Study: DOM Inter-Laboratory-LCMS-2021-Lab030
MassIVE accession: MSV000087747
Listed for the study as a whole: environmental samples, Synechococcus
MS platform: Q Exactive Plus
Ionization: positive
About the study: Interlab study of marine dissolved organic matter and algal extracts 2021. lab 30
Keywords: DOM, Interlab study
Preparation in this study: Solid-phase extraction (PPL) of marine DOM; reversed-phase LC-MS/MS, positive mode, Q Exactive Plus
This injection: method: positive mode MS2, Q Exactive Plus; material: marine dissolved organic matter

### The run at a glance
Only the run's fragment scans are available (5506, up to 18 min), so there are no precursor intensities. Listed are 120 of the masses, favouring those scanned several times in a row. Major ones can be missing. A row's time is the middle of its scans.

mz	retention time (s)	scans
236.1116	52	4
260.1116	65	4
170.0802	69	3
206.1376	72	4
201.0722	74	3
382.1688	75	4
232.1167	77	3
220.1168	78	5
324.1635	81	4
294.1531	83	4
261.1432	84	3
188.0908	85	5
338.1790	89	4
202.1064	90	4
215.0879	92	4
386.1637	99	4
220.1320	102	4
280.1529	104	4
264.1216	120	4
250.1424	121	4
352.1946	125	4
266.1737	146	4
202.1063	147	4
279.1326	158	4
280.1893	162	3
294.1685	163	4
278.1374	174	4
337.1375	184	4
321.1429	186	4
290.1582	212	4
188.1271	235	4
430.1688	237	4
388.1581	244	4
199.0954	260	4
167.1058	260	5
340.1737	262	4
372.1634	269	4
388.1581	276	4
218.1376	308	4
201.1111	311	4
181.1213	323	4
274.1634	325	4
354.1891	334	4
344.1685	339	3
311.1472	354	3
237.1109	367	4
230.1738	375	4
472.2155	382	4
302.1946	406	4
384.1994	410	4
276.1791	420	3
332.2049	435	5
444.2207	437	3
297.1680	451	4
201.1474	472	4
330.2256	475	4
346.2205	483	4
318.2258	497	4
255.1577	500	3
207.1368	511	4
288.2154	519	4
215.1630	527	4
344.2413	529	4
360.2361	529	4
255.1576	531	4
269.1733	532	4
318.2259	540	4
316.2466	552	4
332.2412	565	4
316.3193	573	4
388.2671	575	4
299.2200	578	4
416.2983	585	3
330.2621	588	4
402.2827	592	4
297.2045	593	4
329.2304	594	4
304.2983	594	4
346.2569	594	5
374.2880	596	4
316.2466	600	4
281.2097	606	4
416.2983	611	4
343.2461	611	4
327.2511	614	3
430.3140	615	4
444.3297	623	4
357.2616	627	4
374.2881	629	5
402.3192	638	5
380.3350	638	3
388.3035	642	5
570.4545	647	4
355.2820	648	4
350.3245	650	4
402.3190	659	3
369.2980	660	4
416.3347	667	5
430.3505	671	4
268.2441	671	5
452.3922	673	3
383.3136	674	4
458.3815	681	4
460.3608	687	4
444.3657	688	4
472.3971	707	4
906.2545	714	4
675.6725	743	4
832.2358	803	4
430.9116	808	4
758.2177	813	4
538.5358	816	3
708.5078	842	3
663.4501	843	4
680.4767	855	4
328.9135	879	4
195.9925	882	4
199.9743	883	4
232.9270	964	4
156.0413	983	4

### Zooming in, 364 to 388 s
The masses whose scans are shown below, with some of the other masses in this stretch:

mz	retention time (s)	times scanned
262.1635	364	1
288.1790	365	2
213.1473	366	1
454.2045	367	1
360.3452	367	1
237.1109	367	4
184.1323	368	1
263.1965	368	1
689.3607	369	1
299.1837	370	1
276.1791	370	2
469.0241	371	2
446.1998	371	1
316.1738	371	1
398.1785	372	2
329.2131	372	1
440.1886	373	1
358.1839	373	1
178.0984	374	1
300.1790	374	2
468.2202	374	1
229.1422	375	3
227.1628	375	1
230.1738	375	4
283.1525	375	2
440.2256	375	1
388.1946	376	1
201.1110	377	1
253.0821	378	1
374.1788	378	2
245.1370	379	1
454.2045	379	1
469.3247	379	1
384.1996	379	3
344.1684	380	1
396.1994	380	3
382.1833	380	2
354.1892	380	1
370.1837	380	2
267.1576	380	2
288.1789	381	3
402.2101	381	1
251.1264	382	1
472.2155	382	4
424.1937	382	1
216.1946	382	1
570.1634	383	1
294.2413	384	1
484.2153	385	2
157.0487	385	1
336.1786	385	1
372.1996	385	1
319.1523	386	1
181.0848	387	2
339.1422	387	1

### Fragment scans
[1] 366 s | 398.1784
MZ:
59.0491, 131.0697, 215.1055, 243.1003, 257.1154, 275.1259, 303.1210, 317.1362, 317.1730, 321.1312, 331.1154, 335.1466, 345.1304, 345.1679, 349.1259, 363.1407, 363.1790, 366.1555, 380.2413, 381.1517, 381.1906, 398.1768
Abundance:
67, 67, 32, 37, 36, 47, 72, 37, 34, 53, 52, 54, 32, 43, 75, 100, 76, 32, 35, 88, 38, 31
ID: The ion is C19H28NO8+. Confidence 1.00.
Peaks:
  398.1768 C19H28NO8+ precursor
  381.1517 C19H25O8+ (NH3 lost)
  349.1259 C18H21O7+
  345.1304 C19H21O6+ (2 H2O + NH3 lost)
  335.1466 C18H23O6+ (CH5NO2 lost)
  331.1154 C18H19O6+
  321.1312 C17H21O6+ (C2H7NO2 lost)
  317.1362 C18H21O5+
  303.1210 C17H19O5+
  275.1259 C16H19O4+
  257.1154 C16H17O3+
  215.1055 C14H15O2+
  131.0697 C6H11O3+
  59.0491 C3H7O+

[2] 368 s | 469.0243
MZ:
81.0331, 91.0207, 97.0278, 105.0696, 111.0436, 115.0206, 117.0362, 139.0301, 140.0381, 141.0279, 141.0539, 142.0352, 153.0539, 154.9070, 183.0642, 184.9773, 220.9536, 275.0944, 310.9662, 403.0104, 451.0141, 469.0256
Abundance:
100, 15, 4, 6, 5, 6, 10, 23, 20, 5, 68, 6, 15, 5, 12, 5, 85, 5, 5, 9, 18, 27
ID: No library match. No formula scored well. Losses from the precursor: H2O to 451.0141. By mass alone: 153.0539 C8H9O3+, 141.0539 C7H9O3+, 105.0696 C8H9+, 81.0331 C5H5O+.

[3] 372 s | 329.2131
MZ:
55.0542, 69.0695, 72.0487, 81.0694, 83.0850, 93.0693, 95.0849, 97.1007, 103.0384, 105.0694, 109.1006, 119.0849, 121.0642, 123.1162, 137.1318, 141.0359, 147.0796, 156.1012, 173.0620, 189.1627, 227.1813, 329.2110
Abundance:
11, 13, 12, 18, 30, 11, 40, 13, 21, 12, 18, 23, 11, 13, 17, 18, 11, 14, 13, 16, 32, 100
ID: Best ion formula, uncertain: C18H33O3S+. This spectrum alone may not be enough to confirm it. Confidence 0.61.
Peaks:
  329.2110 C18H33O3S+ precursor
  227.1813 C14H27S+
  189.1627 C14H21+
  173.0620 C8H13O2S+
  147.0796 C10H11O+
  141.0359 C7H9OS+
  137.1318 C10H17+
  123.1162 C9H15+
  121.0642 C8H9O+
  119.0849 C9H11+
  109.1006 C8H13+
  105.0694 C8H9+
  103.0384 C4H7O3+
  97.1007 C7H13+
  95.0849 C7H11+
  93.0693 C7H9+
  83.0850 C6H11+
  81.0694 C6H9+
  69.0695 C5H9+
  55.0542 C4H7+

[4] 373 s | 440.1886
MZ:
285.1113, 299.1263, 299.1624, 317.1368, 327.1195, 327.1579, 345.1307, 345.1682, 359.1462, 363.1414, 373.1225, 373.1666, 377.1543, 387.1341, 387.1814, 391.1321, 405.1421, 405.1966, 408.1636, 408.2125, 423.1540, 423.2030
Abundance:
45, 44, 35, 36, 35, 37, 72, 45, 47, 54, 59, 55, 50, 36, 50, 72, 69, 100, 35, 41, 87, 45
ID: Best ion formula, uncertain: C21H30NO9+. Another ion of the same compound would help confirm this.

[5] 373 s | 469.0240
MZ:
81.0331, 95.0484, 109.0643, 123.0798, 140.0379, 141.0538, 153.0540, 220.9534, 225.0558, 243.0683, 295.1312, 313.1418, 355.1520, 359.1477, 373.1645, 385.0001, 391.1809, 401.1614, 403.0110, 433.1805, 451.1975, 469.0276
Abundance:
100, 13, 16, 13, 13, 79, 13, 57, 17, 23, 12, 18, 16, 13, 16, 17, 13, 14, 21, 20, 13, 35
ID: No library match. No formula scored well. By mass alone: 153.0540 C8H9O3+, 141.0538 C7H9O3+, 123.0798 C8H11O+, 109.0643 C7H9O+, 95.0484 C6H7O+, 81.0331 C5H5O+.

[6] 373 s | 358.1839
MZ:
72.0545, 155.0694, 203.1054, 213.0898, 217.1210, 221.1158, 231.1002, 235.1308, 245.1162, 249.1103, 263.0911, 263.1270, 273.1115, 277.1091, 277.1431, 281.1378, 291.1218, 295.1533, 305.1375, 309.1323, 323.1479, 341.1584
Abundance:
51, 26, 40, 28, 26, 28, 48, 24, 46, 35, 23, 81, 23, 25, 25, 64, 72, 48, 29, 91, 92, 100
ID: Ion C17H28NO7+, likely [M+NH4]+ of C17H24O7; structure open. Confidence 0.96. Class: Prenol lipids.
Peaks:
  341.1584 C17H25O7+ (NH3 lost)
  323.1479 C17H23O6+ (H2O + NH3 lost)
  309.1323 C16H21O6+
  305.1375 C17H21O5+ (2 H2O + NH3 lost)
  295.1533 C16H23O5+ (CH5NO2 lost)
  291.1218 C16H19O5+
  273.1115 C16H17O4+
  263.1270 C15H19O4+
  249.1103 C14H17O4+
  245.1162 C15H17O3+
  235.1308 C14H19O3+
  231.1002 C14H15O3+
  221.1158 C13H17O3+
  217.1210 C14H17O2+
  213.0898 C14H13O2+
  155.0694 C8H11O3+

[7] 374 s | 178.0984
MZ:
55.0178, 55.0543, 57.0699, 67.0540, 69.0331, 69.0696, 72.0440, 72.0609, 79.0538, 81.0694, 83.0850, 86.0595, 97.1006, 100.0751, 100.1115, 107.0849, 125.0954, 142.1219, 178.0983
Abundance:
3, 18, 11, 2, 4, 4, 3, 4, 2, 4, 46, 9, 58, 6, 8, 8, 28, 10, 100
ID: [M+H]+ of C8H16ClNO; best candidate, uncertain: 8-chlorooctanamide, NC(=O)CCCCCCCCl. Confidence 0.62.
Peaks:
  178.0983 C8H17ClNO+ precursor
  142.1219 C8H16NO+ (HCl lost)
  100.1115 C6H14N+ (C2H3ClO lost)
  100.0751 C5H10NO+ (C3H7Cl lost)
  97.1006 C7H13+ (CH4ClNO lost)
  86.0595 C4H8NO+ (C4H9Cl lost)
  83.0850 C6H11+ (C2H6ClNO lost)
  81.0694 C6H9+
  79.0538 C6H7+
  72.0440 C3H6NO+
  69.0696 C5H9+
  69.0331 C4H5O+
  67.0540 C5H7+
  57.0699 C4H9+
  55.0543 C4H7+
  55.0178 C3H3O+
Structure candidates for C8H16ClNO [M+H]+, most likely first:
  8-chlorooctanamide, NC(=O)CCCCCCCCl, p=0.62
  something else, p=0.38

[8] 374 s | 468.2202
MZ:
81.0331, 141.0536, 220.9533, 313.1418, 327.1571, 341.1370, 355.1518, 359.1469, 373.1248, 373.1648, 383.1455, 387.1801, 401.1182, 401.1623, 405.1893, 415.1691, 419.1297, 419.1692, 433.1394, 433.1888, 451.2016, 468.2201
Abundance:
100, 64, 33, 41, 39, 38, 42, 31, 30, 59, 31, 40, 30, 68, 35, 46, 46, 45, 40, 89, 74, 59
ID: Best ion formula, uncertain: C23H34NO9+.

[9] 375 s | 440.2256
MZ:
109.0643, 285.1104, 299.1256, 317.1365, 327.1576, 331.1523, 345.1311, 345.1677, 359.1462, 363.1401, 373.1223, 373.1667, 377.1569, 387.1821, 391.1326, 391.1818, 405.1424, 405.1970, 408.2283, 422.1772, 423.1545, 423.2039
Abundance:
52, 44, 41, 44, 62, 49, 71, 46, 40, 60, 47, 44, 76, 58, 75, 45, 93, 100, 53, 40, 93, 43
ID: Ion C22H34NO8+, likely [M+NH4]+ of C22H30O8; structure open. Some main peaks are unassigned, so the spectrum may be mixed.

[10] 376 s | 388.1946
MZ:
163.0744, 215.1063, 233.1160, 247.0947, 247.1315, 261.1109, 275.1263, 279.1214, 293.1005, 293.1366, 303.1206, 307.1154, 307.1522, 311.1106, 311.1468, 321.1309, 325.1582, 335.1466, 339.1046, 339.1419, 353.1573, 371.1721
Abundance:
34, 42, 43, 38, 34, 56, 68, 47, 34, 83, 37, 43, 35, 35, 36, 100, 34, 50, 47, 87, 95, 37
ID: Ion C18H30NO8+, likely [M+NH4]+ of C18H26O8; structure open. Confidence 0.96.
Peaks:
  353.1573 C18H25O7+ (H2O + NH3 lost)
  339.1419 C17H23O7+
  335.1466 C18H23O6+ (2 H2O + NH3 lost)
  321.1309 C17H21O6+
  311.1468 C16H23O6+ (C2H7NO2 lost)
  311.1106 C15H19O7+
  307.1522 C17H23O5+
  307.1154 C16H19O6+
  303.1206 C17H19O5+
  293.1366 C16H21O5+
  293.1005 C15H17O6+
  279.1214 C15H19O5+
  275.1263 C16H19O4+
  261.1109 C15H17O4+
  247.1315 C15H19O3+
  163.0744 C10H11O2+

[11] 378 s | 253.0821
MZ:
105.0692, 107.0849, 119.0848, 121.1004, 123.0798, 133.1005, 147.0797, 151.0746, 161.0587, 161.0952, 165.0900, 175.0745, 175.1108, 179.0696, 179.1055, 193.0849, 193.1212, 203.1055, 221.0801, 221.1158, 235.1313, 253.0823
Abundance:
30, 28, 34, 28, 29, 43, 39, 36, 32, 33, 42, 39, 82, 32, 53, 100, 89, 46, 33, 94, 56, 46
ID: Ion C11H18KO4+, likely [M+K]+ of C11H18O4; structure open. Another ion of the same compound would help confirm this. Confidence 0.87.
Peaks:
  253.0823 C11H18KO4+ precursor
  179.1055 C11H15O2+
  165.0900 C10H13O2+
  161.0952 C11H13O+
  151.0746 C9H11O2+
  147.0797 C10H11O+
  133.1005 C10H13+
  123.0798 C8H11O+
  121.1004 C9H13+
  119.0848 C9H11+
  107.0849 C8H11+
  105.0692 C8H9+

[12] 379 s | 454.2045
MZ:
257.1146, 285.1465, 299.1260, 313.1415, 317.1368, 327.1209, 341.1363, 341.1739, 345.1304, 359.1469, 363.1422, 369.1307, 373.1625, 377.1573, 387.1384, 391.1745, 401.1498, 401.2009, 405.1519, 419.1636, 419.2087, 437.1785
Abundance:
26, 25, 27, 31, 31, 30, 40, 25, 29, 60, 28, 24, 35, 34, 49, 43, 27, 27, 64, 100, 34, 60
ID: Ion C22H32NO9+, likely [M+NH4]+ of C22H28O9; structure open. Confidence 0.94.
Peaks:
  437.1785 C22H29O9+ (NH3 lost)
  405.1519 C21H25O8+
  377.1573 C20H25O7+ (C2H7NO2 lost)
  373.1625 C21H25O6+
  369.1307 C21H21O6+
  363.1422 C19H23O7+ (C3H9NO2 lost)
  359.1469 C20H23O6+
  345.1304 C19H21O6+
  341.1363 C20H21O5+
  327.1209 C19H19O5+
  317.1368 C18H21O5+
  313.1415 C19H21O4+
  285.1465 C18H21O3+

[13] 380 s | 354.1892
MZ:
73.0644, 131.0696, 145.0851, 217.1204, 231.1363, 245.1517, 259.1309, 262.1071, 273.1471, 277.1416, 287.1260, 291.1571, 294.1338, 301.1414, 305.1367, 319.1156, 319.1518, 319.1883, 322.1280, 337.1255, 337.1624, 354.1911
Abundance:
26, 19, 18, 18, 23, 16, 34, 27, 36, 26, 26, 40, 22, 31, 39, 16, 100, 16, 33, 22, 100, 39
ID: The ion is C18H28NO6+. Confidence 1.00.
Peaks:
  354.1911 C18H28NO6+ precursor
  337.1624 C18H25O6+ (NH3 lost)
  319.1518 C18H23O5+ (H2O + NH3 lost)
  305.1367 C17H21O5+
  301.1414 C18H21O4+ (2 H2O + NH3 lost)
  291.1571 C17H23O4+ (CH5NO2 lost)
  287.1260 C17H19O4+
  277.1416 C16H21O4+ (C2H7NO2 lost)
  273.1471 C17H21O3+
  259.1309 C16H19O3+
  245.1517 C16H21O2+
  231.1363 C15H19O2+
  217.1204 C14H17O2+
  145.0851 C7H13O3+
  131.0696 C6H11O3+
  73.0644 C4H9O+

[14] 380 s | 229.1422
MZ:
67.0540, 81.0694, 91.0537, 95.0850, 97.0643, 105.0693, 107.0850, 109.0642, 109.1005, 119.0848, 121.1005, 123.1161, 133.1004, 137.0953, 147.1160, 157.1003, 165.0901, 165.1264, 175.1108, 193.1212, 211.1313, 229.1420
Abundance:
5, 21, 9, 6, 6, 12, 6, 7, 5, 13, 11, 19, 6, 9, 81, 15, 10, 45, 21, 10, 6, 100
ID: C12H20O4, [M+H]+: FA 12:2;O2 or an isomer (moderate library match).
Peaks:
  229.1420 C12H21O4+ precursor
  193.1212 C12H17O2+ (2 H2O lost)
  175.1108 C12H15O+ (3 H2O lost)
  165.1264 C11H17O+ (CH2O2 + H2O lost)
  157.1003 C12H13+
  147.1160 C11H15+
  133.1004 C10H13+
  123.1161 C9H15+
  121.1005 C9H13+
  119.0848 C9H11+
  109.1005 C8H13+
  109.0642 C7H9O+
  107.0850 C8H11+
  105.0693 C8H9+
  97.0643 C6H9O+
  95.0850 C7H11+
  91.0537 C7H7+
  81.0694 C6H9+
  67.0540 C5H7+

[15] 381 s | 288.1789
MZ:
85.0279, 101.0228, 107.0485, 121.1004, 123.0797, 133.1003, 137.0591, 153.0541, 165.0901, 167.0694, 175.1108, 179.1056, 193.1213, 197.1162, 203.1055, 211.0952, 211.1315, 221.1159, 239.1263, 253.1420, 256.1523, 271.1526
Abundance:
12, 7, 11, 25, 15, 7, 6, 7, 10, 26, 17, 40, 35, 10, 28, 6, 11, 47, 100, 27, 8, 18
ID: The ion is C14H26NO5+. Confidence 1.00.
Peaks:
  271.1526 C14H23O5+ (NH3 lost)
  256.1523 C13H22NO4+ (CH4O lost)
  253.1420 C14H21O4+ (H2O + NH3 lost)
  239.1263 C13H19O4+
  221.1159 C13H17O3+
  211.1315 C12H19O3+ (C2H7NO2 lost)
  211.0952 C11H15O4+
  203.1055 C13H15O2+
  197.1162 C11H17O3+ (C3H9NO2 lost)
  193.1213 C12H17O2+
  179.1056 C11H15O2+
  175.1108 C12H15O+
  153.0541 C8H9O3+
  137.0591 C8H9O2+
  133.1003 C10H13+
  123.0797 C8H11O+
  121.1004 C9H13+
  107.0485 C7H7O+
  101.0228 C4H5O3+
  85.0279 C4H5O2+

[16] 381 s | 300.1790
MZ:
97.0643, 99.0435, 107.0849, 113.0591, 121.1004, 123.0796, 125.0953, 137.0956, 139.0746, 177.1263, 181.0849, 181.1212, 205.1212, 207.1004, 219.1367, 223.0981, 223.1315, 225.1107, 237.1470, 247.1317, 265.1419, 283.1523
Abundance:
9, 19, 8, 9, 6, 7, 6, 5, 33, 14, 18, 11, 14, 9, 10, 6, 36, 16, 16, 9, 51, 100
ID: Ion C15H26NO5+, likely [M+NH4]+ of C15H22O5; structure open. Confidence 0.96.
Peaks:
  283.1523 C15H23O5+ (NH3 lost)
  265.1419 C15H21O4+ (H2O + NH3 lost)
  247.1317 C15H19O3+ (2 H2O + NH3 lost)
  237.1470 C14H21O3+ (CH5NO2 lost)
  225.1107 C12H17O4+ (C3H9NO lost)
  223.1315 C13H19O3+ (C2H7NO2 lost)
  219.1367 C14H19O2+
  207.1004 C12H15O3+
  205.1212 C13H17O2+
  181.1212 C11H17O2+
  181.0849 C10H13O3+
  177.1263 C12H17O+
  139.0746 C8H11O2+
  137.0956 C9H13O+
  125.0953 C8H13O+
  123.0796 C8H11O+
  121.1004 C9H13+
  113.0591 C6H9O2+
  107.0849 C8H11+
  99.0435 C5H7O2+
  97.0643 C6H9O+

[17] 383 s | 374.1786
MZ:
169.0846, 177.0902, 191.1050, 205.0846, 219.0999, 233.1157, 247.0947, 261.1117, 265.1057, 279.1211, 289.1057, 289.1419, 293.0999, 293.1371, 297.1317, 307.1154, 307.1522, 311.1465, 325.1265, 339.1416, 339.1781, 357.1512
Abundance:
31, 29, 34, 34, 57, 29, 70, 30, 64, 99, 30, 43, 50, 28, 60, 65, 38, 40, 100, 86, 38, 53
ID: Ion C17H28NO8+, likely [M+NH4]+ of C17H24O8; structure open. Confidence 0.97.
Peaks:
  339.1416 C17H23O7+ (H2O + NH3 lost)
  325.1265 C16H21O7+
  311.1465 C16H23O6+ (CH5NO2 lost)
  307.1154 C16H19O6+
  297.1317 C15H21O6+ (C2H7NO2 lost)
  293.1371 C16H21O5+
  293.0999 C15H17O6+
  289.1057 C16H17O5+
  279.1211 C15H19O5+
  265.1057 C14H17O5+
  247.0947 C14H15O4+
  233.1157 C14H17O3+
  205.0846 C12H13O3+
  191.1050 C12H15O2+
  177.0902 C11H13O2+
  169.0846 C9H13O3+

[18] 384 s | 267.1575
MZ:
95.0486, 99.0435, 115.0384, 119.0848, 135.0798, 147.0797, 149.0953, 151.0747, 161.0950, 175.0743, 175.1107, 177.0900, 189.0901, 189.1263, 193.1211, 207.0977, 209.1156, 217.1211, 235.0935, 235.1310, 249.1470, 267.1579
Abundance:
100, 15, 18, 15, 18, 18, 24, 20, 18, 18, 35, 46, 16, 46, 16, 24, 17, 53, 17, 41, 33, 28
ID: The ion is C15H23O4+. Confidence 1.00.
Peaks:
  267.1579 C15H23O4+ precursor
  249.1470 C15H21O3+ (H2O lost)
  235.1310 C14H19O3+ (CH4O lost)
  217.1211 C14H17O2+
  209.1156 C12H17O3+ (C3H6O lost)
  193.1211 C12H17O2+ (C3H6O2 lost)
  189.1263 C13H17O+ (C2H6O3 lost)
  189.0901 C12H13O2+
  177.0900 C11H13O2+ (C4H10O2 lost)
  175.1107 C12H15O+ (C3H8O3 lost)
  161.0950 C11H13O+
  151.0747 C9H11O2+
  149.0953 C10H13O+
  147.0797 C10H11O+
  135.0798 C9H11O+
  119.0848 C9H11+
  115.0384 C5H7O3+
  99.0435 C5H7O2+
  95.0486 C6H7O+

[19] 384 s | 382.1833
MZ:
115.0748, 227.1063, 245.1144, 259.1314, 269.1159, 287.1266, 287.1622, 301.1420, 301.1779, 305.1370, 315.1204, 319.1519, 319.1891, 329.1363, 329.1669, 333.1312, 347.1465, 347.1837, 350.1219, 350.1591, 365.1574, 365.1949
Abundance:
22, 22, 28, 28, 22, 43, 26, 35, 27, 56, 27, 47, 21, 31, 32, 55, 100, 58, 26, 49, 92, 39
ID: Ion C19H28NO7+, likely [M+NH4]+ of C19H24O7; structure open. Confidence 0.90.
Peaks:
  365.1574 C19H25O7+ (NH3 lost)
  347.1465 C19H23O6+ (H2O + NH3 lost)
  333.1312 C18H21O6+
  329.1363 C19H21O5+ (2 H2O + NH3 lost)
  319.1519 C18H23O5+ (CH5NO2 lost)
  315.1204 C18H19O5+
  305.1370 C17H21O5+ (C2H7NO2 lost)
  301.1420 C18H21O4+
  287.1622 C18H23O3+ (CH5NO4 lost)
  287.1266 C17H19O4+
  269.1159 C17H17O3+
  259.1314 C16H19O3+
  115.0748 C6H11O2+

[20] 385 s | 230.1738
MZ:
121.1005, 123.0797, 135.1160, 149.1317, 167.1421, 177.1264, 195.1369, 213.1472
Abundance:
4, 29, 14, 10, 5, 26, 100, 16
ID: Ion C12H24NO3+, likely [M+NH4]+ of C12H20O3; structure open. Confidence 0.98.
Peaks:
  213.1472 C12H21O3+ (NH3 lost)
  195.1369 C12H19O2+ (H2O + NH3 lost)
  177.1264 C12H17O+ (2 H2O + NH3 lost)
  167.1421 C11H19O+ (CH5NO2 lost)
  149.1317 C11H17+
  135.1160 C10H15+
  123.0797 C8H11O+
  121.1005 C9H13+

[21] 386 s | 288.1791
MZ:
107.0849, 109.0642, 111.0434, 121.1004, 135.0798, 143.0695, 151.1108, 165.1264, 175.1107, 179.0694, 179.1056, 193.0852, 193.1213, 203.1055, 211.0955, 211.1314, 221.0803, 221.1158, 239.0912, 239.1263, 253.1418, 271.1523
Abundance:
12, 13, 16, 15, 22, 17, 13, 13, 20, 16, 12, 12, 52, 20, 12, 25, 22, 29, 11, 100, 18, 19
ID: The ion is C14H26NO5+. Confidence 1.00.
Peaks:
  271.1523 C14H23O5+ (NH3 lost)
  253.1418 C14H21O4+ (H2O + NH3 lost)
  239.1263 C13H19O4+
  221.1158 C13H17O3+
  211.1314 C12H19O3+ (C2H7NO2 lost)
  211.0955 C11H15O4+
  203.1055 C13H15O2+
  193.1213 C12H17O2+
  193.0852 C11H13O3+
  179.1056 C11H15O2+
  175.1107 C12H15O+
  165.1264 C11H17O+
  151.1108 C10H15O+
  143.0695 C7H11O3+
  135.0798 C9H11O+
  121.1004 C9H13+
  111.0434 C6H7O2+
  109.0642 C7H9O+
  107.0849 C8H11+

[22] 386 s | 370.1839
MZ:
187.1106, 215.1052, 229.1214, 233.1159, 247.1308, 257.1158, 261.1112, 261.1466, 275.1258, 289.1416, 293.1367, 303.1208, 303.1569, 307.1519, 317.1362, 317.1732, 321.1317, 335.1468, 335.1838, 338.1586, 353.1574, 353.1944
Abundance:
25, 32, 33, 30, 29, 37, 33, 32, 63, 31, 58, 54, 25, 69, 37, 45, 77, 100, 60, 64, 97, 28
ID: The ion is C18H28NO7+. Confidence 1.00.
Peaks:
  353.1574 C18H25O7+ (NH3 lost)
  338.1586 C17H24NO6+ (CH4O lost)
  335.1468 C18H23O6+ (H2O + NH3 lost)
  321.1317 C17H21O6+
  317.1362 C18H21O5+ (2 H2O + NH3 lost)
  307.1519 C17H23O5+ (CH5NO2 lost)
  303.1208 C17H19O5+
  293.1367 C16H21O5+ (C2H7NO2 lost)
  289.1416 C17H21O4+
  275.1258 C16H19O4+
  261.1466 C16H21O3+
  261.1112 C15H17O4+
  257.1158 C16H17O3+
  247.1308 C15H19O3+
  233.1159 C14H17O3+
  229.1214 C15H17O2+
  187.1106 C13H15O+

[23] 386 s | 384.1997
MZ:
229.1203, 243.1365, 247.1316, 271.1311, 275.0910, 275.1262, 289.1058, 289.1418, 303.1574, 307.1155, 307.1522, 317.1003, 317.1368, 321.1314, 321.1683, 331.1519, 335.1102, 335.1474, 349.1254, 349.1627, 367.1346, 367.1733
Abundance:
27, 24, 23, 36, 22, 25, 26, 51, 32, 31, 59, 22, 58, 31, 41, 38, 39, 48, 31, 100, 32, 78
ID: Ion C19H30NO7+, likely [M+NH4]+ of C19H26O7; structure open. Confidence 0.98.
Peaks:
  367.1733 C19H27O7+ (NH3 lost)
  349.1627 C19H25O6+ (H2O + NH3 lost)
  335.1474 C18H23O6+
  331.1519 C19H23O5+ (2 H2O + NH3 lost)
  321.1683 C18H25O5+ (CH5NO2 lost)
  321.1314 C17H21O6+
  317.1368 C18H21O5+
  307.1522 C17H23O5+ (C2H7NO2 lost)
  307.1155 C16H19O6+
  303.1574 C18H23O4+
  289.1418 C17H21O4+
  289.1058 C16H17O5+
  275.1262 C16H19O4+
  271.1311 C17H19O3+
  247.1316 C15H19O3+
  243.1365 C16H19O2+

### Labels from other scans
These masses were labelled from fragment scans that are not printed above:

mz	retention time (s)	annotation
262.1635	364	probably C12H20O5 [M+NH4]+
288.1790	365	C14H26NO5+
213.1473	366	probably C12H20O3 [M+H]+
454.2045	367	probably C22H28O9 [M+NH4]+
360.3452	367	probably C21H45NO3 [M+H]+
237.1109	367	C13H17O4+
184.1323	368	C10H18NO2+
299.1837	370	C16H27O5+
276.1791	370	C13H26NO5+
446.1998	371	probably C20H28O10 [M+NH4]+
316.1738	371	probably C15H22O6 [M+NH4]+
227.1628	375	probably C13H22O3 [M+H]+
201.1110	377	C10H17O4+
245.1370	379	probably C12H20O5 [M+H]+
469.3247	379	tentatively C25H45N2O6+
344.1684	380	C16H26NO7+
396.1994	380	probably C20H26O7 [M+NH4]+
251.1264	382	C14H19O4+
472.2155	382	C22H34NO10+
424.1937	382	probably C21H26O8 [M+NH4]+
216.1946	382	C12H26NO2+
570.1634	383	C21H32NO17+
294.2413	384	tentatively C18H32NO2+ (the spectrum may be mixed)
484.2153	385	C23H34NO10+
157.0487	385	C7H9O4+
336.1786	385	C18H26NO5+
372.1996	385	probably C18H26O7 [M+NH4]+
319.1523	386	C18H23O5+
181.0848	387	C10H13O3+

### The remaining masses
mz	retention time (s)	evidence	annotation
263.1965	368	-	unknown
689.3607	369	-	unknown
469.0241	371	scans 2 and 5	unknown
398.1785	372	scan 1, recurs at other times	C19H28NO8+ (perhaps background, or a peak's tail)
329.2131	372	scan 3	tentatively C18H33O3S+
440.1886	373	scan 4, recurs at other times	tentatively C21H30NO9+ (perhaps background, or a peak's tail)
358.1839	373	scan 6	probably C17H24O7 [M+NH4]+
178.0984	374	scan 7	tentatively 8-chlorooctanamide, C8H16ClNO [M+H]+
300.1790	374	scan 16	probably C15H22O5 [M+NH4]+
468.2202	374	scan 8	tentatively C23H34NO9+
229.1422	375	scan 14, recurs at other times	tentatively FA 12:2;O2 or an isomer, C12H20O4 [M+H]+ (perhaps background, or a peak's tail)
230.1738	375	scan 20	probably C12H20O3 [M+NH4]+
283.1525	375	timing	probably [M+H]+ of the molecule that gives 300.1790 (C15H22O5)
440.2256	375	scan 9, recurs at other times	probably C22H30O8 [M+NH4]+ (the spectrum may be mixed) (perhaps background, or a peak's tail)
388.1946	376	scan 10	probably C18H26O8 [M+NH4]+
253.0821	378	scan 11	probably C11H18O4 [M+K]+
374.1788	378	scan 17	probably C17H24O8 [M+NH4]+
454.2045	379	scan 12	probably C22H28O9 [M+NH4]+
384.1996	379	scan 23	probably C19H26O7 [M+NH4]+
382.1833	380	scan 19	probably C19H24O7 [M+NH4]+
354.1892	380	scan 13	C18H28NO6+
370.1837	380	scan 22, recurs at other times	C18H28NO7+ (perhaps background, or a peak's tail)
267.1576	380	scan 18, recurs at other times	C15H23O4+ (perhaps background, or a peak's tail)
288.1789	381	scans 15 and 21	C14H26NO5+
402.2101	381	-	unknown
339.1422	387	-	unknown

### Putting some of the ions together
- At 374 s, 2 masses probably come from one molecule, C15H22O5: 300.1790 [M+NH4]+ and 283.1525 [M+H]+.